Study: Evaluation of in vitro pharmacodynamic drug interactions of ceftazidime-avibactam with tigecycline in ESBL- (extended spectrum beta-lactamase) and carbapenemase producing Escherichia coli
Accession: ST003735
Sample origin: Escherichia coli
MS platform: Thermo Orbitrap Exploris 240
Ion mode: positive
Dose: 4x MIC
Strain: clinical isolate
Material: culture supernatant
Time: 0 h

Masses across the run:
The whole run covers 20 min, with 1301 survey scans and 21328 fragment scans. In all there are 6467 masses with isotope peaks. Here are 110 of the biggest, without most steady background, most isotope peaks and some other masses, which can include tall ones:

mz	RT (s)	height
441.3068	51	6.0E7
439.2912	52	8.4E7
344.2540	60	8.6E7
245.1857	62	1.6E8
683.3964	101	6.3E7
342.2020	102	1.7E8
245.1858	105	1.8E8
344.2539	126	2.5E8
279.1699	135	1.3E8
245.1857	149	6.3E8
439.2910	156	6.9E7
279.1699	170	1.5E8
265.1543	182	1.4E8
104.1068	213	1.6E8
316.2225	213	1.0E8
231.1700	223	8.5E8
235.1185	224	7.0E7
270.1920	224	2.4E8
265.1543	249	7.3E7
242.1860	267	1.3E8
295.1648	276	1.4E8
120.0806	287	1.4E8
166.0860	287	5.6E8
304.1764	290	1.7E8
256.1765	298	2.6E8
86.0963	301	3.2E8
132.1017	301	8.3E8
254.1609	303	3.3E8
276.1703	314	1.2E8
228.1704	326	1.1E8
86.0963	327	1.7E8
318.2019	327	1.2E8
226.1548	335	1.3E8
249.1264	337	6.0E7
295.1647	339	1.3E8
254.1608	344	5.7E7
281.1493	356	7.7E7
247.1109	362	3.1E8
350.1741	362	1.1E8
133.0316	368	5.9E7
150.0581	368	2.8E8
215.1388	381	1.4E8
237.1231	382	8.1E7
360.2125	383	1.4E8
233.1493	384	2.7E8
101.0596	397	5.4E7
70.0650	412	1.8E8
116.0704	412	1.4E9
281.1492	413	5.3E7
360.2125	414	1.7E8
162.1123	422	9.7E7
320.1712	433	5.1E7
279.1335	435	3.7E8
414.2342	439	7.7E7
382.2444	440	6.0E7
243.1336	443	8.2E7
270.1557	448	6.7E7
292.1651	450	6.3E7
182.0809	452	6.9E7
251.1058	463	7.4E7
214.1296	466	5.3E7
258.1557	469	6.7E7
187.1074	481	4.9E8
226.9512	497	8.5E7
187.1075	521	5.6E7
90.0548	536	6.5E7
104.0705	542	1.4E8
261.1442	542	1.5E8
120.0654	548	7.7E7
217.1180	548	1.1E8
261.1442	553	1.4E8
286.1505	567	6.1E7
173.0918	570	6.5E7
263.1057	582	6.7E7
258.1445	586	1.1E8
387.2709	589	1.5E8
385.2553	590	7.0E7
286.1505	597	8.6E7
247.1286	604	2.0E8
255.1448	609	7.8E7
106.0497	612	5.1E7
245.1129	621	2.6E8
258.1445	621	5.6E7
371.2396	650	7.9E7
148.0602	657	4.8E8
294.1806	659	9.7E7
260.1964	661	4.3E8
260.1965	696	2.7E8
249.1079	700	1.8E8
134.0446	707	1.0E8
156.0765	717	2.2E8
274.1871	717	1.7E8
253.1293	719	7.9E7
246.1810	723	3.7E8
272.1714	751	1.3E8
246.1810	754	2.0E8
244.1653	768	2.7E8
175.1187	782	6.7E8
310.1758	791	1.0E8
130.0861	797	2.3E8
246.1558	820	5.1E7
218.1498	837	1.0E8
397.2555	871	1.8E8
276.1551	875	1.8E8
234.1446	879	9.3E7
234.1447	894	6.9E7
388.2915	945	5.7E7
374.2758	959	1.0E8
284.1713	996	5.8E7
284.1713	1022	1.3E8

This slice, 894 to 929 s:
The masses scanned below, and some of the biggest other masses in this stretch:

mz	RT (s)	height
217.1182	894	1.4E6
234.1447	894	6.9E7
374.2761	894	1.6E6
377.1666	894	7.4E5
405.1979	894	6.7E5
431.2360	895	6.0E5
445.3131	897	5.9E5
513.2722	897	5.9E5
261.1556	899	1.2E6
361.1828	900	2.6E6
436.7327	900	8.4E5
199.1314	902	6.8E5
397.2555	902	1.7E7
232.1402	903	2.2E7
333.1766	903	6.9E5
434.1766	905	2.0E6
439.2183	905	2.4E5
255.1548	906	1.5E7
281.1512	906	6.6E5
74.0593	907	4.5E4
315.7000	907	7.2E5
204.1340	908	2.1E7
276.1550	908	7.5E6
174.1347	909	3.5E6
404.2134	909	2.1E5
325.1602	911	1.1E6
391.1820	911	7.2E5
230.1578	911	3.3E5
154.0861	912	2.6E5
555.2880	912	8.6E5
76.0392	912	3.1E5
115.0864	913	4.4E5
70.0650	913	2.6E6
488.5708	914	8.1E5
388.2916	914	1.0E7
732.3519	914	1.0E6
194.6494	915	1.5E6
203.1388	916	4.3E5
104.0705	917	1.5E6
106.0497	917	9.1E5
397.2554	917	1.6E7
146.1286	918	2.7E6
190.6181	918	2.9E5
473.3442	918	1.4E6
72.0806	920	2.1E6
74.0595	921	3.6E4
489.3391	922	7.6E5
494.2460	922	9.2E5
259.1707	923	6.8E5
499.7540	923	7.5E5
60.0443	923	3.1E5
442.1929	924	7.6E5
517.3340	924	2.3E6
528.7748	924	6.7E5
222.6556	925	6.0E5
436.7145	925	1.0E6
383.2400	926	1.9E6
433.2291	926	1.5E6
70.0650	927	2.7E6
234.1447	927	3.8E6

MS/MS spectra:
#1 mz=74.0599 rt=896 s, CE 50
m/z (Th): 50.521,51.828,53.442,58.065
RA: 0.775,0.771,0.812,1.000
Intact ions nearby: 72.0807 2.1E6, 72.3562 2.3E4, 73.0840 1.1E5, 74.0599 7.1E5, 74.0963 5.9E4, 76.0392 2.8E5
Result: The ion is C3H8NO+. A better scan would help confirm this. Some main peaks are unassigned, so the spectrum may be mixed.

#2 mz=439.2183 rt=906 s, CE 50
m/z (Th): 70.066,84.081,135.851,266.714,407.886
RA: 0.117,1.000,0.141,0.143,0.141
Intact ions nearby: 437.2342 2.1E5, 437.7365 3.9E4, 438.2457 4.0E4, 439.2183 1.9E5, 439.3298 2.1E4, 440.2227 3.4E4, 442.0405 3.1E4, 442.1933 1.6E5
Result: Small ions: 84.081 C5H10N+, 70.066 C4H8N+. Often a marker: 84.081 (lysine or pipecolate immonium); isomers are possible. Formula candidates: C20H31N4O7+, score 0.13.

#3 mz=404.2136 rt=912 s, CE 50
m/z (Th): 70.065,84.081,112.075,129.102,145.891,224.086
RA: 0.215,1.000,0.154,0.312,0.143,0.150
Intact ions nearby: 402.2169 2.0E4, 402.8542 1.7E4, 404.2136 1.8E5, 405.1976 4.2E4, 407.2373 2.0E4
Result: The ion is C16H30N5O7+. Another ion of the same compound would help confirm this. (p = 0.94).
Assigned peaks: 70.065 = C4H8N+; 84.081 = C5H10N+; 112.075 = C6H10NO+; 129.102 = C6H13N2O+

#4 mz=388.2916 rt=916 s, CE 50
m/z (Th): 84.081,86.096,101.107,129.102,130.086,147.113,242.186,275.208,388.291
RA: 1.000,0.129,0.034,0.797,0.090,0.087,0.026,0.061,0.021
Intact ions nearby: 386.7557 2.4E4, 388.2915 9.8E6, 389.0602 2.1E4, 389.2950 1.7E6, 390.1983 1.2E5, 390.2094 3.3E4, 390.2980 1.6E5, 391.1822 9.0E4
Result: Ion C18H38N5O4+, likely [M+H]+ of C18H37N5O4; structure open. (p = 0.99).
Assigned peaks: 84.081 = C5H10N+; 86.096 = C5H12N+; 129.102 = C6H13N2O+; 130.086 = C6H12NO2+; 147.113 = C6H15N2O2+; 275.208 = C12H27N4O3+; 388.291 = C18H38N5O4+ precursor
Possible structures for C18H37N5O4 [M+H]+ (probability): lysylleucyllysine, CC(C)CC(NC(=O)C(N)CCCCN)C(=O)NC(CCCCN)C(=O)O (0.13); leucyllysyllysine, CC(C)CC(N)C(=O)NC(CCCCN)C(=O)NC(CCCCN)C(=O)O (0.04); lysylisoleucyllysine, CCC(C)C(NC(=O)C(N)CCCCN)C(=O)NC(CCCCN)C(=O)O (0.04); other (0.79)

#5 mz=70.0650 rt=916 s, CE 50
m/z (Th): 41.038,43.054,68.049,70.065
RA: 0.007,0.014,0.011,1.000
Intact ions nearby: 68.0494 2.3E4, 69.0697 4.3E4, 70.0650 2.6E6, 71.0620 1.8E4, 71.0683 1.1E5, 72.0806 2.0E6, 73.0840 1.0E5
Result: The ion is C4H8N+. Possibly formed in the source. (p = 0.99).
Assigned peaks: 41.038 = C3H5+ (CH3N lost); 43.054 = C3H7+ (HCN lost); 70.065 = C4H8N+ precursor

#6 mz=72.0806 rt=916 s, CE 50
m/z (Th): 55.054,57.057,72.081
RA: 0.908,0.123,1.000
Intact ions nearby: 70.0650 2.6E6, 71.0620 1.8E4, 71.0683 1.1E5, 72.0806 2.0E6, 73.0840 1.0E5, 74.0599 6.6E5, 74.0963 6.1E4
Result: The ion is C4H10N+. Possibly formed in the source. (p = 1.00).
Assigned peaks: 55.054 = C4H7+ (NH3 lost); 72.081 = C4H10N+ precursor

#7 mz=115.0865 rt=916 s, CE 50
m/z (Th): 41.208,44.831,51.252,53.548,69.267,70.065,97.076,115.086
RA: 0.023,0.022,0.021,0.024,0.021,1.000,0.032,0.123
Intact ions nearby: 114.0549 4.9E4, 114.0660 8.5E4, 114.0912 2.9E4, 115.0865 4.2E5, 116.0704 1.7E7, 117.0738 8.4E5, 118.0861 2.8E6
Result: The ion is C5H11N2O+. (p = 1.00). Likely class: Carboxylic acids and derivatives. Possibly formed in the source.
Assigned peaks: 70.065 = C4H8N+ (CH3NO lost); 115.086 = C5H11N2O+ precursor

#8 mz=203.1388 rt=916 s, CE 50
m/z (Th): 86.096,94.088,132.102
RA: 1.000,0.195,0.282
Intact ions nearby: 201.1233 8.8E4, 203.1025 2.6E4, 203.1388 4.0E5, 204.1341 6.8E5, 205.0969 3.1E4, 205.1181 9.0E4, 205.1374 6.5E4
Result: Ion C9H19N2O3+, likely [M+H]+ of C9H18N2O3; structure open. (p = 0.76). Likely class: Carboxylic acids and derivatives.
Assigned peaks: 86.096 = C5H12N+; 132.102 = C6H14NO2+ (C3H5NO lost)
Possible structures for C9H18N2O3 [M+H]+ (probability): Ala-Leu, CC(C)CC(NC(=O)C(C)N)C(=O)O (0.37); Ala-Ile, CCC(C)C(NC(=O)C(C)N)C(=O)O (0.05); other (0.58)

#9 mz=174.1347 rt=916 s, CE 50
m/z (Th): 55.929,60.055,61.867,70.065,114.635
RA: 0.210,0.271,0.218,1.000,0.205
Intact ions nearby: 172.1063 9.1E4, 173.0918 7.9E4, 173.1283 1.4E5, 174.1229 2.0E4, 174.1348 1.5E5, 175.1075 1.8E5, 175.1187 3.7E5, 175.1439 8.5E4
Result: Ion C6H16N5O+, likely [M+H]+ of C6H15N5O; structure open. (p = 0.78).
Assigned peaks: 70.065 = C4H8N+
Possible structures for C6H15N5O [M+H]+ (probability): 2-amino-5-carbamimidamidopentanimidic acid, N=C(N)NCCCC(N)C(N)=O (0.40); other (0.60)

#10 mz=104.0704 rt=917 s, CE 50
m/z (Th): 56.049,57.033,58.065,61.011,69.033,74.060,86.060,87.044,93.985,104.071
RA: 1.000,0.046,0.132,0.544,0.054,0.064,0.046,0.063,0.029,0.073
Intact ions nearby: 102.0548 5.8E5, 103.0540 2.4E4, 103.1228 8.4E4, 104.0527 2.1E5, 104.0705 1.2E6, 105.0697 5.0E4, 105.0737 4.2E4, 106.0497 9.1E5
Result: Ion C4H10NO2+, likely [M+H]+ of C4H9NO2; structure open. (p = 0.86).
Assigned peaks: 56.049 = C3H6N+ (CH4O2 lost); 57.033 = C3H5O+ (CH5NO lost); 58.065 = C3H8N+ (CH2O2 lost); 69.033 = C4H5O+ (H2O + NH3 lost); 74.060 = C3H8NO+ (CH2O lost); 86.060 = C4H8NO+ (H2O lost); 87.044 = C4H7O2+ (NH3 lost); 104.071 = C4H10NO2+ precursor
Possible structures for C4H9NO2 [M+H]+ (probability): (3-aminooxetan-3-yl)methanol, NC1(CO)COC1 (0.11); other (0.89)

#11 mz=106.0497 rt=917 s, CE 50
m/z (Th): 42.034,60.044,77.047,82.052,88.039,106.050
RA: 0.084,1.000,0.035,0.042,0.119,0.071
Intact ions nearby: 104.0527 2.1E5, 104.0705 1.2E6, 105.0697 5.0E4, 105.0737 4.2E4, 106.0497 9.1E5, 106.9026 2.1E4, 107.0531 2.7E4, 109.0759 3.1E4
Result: Likely SERINE, NC(CO)C(=O)O (C3H7NO3, [M+H]+). (p = 0.72). Likely class: Carboxylic acids and derivatives.
Assigned peaks: 42.034 = C2H4N+ (CH2O2 + H2O lost); 60.044 = C2H6NO+ (CH2O2 lost); 88.039 = C3H6NO2+ (H2O lost); 106.050 = C3H8NO3+ precursor
Possible structures for C3H7NO3 [M+H]+ (probability): SERINE, NC(CO)C(=O)O (0.72); other (0.28)

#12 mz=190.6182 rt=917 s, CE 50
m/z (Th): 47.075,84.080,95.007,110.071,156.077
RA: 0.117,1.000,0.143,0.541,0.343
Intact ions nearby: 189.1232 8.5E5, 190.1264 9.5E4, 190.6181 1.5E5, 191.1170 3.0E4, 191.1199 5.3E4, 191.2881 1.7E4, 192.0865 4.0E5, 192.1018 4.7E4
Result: Unknown.

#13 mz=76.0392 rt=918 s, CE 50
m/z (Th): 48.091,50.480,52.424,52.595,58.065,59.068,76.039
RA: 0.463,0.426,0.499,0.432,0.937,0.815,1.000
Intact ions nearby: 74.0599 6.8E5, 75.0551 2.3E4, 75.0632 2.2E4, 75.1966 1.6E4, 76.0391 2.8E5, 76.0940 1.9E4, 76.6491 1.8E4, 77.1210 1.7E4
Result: Ion formula probably C2H6NO2+. Some main peaks are unassigned, so the spectrum may be mixed.

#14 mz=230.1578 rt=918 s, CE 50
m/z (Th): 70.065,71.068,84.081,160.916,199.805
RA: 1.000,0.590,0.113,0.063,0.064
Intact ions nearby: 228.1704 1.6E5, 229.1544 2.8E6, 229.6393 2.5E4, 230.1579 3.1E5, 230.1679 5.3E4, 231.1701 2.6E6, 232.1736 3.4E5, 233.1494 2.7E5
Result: The ion is C11H21N2O3+. The selected precursor is its M+1 isotope peak. (p = 0.93)

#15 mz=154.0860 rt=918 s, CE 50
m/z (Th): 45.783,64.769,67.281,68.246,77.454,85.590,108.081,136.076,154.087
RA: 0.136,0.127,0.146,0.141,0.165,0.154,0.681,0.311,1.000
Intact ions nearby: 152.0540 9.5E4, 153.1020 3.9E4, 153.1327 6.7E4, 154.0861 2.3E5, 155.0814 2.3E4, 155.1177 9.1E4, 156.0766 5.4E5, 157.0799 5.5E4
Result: The ion is C8H12NO2+. A better scan would help confirm this. (p = 0.97).
Assigned peaks: 108.081 = C7H10N+ (CH2O2 lost); 136.076 = C8H10NO+ (H2O lost); 154.087 = C8H12NO2+ precursor

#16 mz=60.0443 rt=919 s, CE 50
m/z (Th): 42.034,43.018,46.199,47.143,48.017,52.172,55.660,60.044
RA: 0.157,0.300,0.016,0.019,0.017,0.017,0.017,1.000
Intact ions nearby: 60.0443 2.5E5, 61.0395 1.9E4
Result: The ion is C2H6NO+. Possibly formed in the source. (p = 1.00).
Assigned peaks: 42.034 = C2H4N+ (H2O lost); 43.018 = C2H3O+ (NH3 lost); 60.044 = C2H6NO+ precursor

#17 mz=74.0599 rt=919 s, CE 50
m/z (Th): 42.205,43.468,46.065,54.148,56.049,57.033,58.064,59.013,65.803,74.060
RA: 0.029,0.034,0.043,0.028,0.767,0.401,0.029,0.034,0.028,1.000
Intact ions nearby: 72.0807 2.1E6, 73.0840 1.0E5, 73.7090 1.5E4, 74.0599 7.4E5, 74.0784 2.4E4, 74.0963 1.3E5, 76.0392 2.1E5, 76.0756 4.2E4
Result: The ion is C3H8NO+. Possibly formed in the source. (p = 1.00).
Assigned peaks: 46.065 = C2H8N+ (CO lost); 56.049 = C3H6N+ (H2O lost); 57.033 = C3H5O+ (NH3 lost); 74.060 = C3H8NO+ precursor

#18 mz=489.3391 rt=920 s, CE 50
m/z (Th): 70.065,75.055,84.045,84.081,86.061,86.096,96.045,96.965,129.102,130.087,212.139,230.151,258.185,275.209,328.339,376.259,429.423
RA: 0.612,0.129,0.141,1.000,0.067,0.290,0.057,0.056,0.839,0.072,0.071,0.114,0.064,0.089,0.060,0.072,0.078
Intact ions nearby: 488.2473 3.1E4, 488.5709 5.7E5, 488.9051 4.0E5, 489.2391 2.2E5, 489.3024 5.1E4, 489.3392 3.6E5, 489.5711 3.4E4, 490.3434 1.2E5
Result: Ion C22H45N6O6+, likely [M+H]+ of C22H44N6O6; structure open. (p = 0.88) Likely class: Polypeptides. The spectrum may be mixed.
Assigned peaks: 70.065 = C4H8N+; 75.055 = C2H7N2O+; 84.045 = C4H6NO+; 84.081 = C5H10N+; 86.061 = C4H8NO+; 86.096 = C5H12N+; 96.045 = C5H6NO+; 129.102 = C6H13N2O+; 212.139 = C10H18N3O2+; 258.185 = C17H24NO+; 376.259 = C21H34N3O3+

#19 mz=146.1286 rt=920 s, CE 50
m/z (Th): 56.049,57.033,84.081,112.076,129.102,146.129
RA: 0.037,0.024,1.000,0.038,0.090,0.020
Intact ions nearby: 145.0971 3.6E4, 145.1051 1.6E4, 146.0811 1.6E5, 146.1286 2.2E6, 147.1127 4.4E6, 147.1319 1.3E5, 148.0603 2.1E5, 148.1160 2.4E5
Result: Tentatively Lysinamide, NCCCCC(N)C(N)=O (C6H15N3O, [M+H]+). (p = 0.67). Likely class: Carboxylic acids and derivatives.
Assigned peaks: 84.081 = C5H10N+ (CH6N2O lost); 129.102 = C6H13N2O+ (NH3 lost); 146.129 = C6H16N3O+ precursor
Possible structures for C6H15N3O [M+H]+ (probability): Lysinamide, NCCCCC(N)C(N)=O (0.67); other (0.33)

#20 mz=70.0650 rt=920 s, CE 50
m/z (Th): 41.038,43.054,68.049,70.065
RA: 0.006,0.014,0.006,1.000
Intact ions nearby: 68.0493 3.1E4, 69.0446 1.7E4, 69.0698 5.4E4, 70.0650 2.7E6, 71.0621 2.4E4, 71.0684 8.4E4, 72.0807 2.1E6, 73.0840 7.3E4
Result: The ion is C4H8N+. (p = 0.99).
Assigned peaks: 41.038 = C3H5+ (CH3N lost); 43.054 = C3H7+ (HCN lost); 70.065 = C4H8N+ precursor

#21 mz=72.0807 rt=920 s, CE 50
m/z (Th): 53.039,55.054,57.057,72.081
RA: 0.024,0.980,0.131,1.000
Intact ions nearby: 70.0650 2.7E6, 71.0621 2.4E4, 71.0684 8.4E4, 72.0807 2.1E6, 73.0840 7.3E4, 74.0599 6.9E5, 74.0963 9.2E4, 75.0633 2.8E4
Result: The ion is C4H10N+. Possibly formed in the source. (p = 1.00).
Assigned peaks: 55.054 = C4H7+ (NH3 lost); 72.081 = C4H10N+ precursor

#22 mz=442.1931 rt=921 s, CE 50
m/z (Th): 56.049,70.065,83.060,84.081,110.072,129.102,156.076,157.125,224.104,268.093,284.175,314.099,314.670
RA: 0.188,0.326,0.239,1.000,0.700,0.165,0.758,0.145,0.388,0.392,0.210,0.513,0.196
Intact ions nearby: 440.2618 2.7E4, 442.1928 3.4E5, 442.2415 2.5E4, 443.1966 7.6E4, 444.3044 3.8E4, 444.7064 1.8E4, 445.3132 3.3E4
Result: Small ions: 156.076 C6H10N3O2+, 129.102 C6H13N2O+, 110.072 C5H8N3+, 84.081 C5H10N+, 83.060 C4H7N2+, 70.065 C4H8N+, 56.049 C3H6N+. Often a marker: 110.072 (histidine immonium), 84.081 (lysine or pipecolate immonium), 70.065 (proline immonium); isomers are possible. Formula candidates: C18H28N5O8+, score 0.30.

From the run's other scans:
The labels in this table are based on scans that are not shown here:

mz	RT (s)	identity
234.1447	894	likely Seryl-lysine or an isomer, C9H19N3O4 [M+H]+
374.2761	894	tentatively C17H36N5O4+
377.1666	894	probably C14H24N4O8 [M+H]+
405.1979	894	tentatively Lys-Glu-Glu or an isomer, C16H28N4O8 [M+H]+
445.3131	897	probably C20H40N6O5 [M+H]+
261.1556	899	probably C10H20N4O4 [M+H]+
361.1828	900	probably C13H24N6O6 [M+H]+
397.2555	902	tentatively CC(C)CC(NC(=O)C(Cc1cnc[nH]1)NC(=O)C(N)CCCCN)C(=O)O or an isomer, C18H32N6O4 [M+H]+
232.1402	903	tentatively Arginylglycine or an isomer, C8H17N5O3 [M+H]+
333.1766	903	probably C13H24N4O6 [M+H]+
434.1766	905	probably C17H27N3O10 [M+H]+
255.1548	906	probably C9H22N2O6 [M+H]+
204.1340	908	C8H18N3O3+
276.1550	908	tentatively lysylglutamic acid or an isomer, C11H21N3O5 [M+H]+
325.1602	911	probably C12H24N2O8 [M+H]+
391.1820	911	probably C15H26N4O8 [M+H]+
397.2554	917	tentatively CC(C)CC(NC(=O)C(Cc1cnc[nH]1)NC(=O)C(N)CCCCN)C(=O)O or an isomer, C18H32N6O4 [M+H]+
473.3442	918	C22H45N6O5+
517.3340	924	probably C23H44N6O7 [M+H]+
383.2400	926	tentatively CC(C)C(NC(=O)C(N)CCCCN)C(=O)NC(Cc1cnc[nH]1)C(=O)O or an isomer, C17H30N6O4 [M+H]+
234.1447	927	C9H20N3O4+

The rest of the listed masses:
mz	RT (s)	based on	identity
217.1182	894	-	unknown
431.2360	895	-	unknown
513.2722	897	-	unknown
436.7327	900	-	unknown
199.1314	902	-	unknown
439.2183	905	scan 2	unknown
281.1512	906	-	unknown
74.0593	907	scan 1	probably C3H8NO+ (the spectrum may be mixed)
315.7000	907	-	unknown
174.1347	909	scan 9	probably C6H15N5O [M+H]+
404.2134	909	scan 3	probably C16H30N5O7+
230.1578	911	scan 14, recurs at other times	perhaps an isotope peak of C11H21N2O3+ (perhaps background, or a peak's tail)
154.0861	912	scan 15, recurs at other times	probably C8H12NO2+ (perhaps background, or a peak's tail)
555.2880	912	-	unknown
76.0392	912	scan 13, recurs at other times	tentatively C2H6NO2+ (the spectrum may be mixed) (perhaps background, or a peak's tail)
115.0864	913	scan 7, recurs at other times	C5H11N2O+ (perhaps background, or a peak's tail)
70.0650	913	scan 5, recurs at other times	C4H8N+ (perhaps background, or a peak's tail)
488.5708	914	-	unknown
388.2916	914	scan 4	probably C18H37N5O4 [M+H]+
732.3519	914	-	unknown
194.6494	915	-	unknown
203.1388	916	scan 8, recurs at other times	probably C9H18N2O3 [M+H]+ (perhaps background, or a peak's tail)
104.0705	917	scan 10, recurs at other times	probably C4H9NO2 [M+H]+ (perhaps background, or a peak's tail)
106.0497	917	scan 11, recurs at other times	likely SERINE, C3H7NO3 [M+H]+ (perhaps background, or a peak's tail)
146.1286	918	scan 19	tentatively Lysinamide, C6H15N3O [M+H]+
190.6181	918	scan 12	unknown
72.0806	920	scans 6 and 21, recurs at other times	C4H10N+ (perhaps background, or a peak's tail)
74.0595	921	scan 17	C3H8NO+
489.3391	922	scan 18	probably C22H44N6O6 [M+H]+ (the spectrum may be mixed)
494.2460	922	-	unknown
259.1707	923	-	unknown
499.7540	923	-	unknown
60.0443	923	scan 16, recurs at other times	C2H6NO+ (perhaps background, or a peak's tail)
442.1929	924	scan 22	unknown
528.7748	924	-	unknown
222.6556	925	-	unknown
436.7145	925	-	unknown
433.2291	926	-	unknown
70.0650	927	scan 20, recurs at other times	C4H8N+ (perhaps background, or a peak's tail)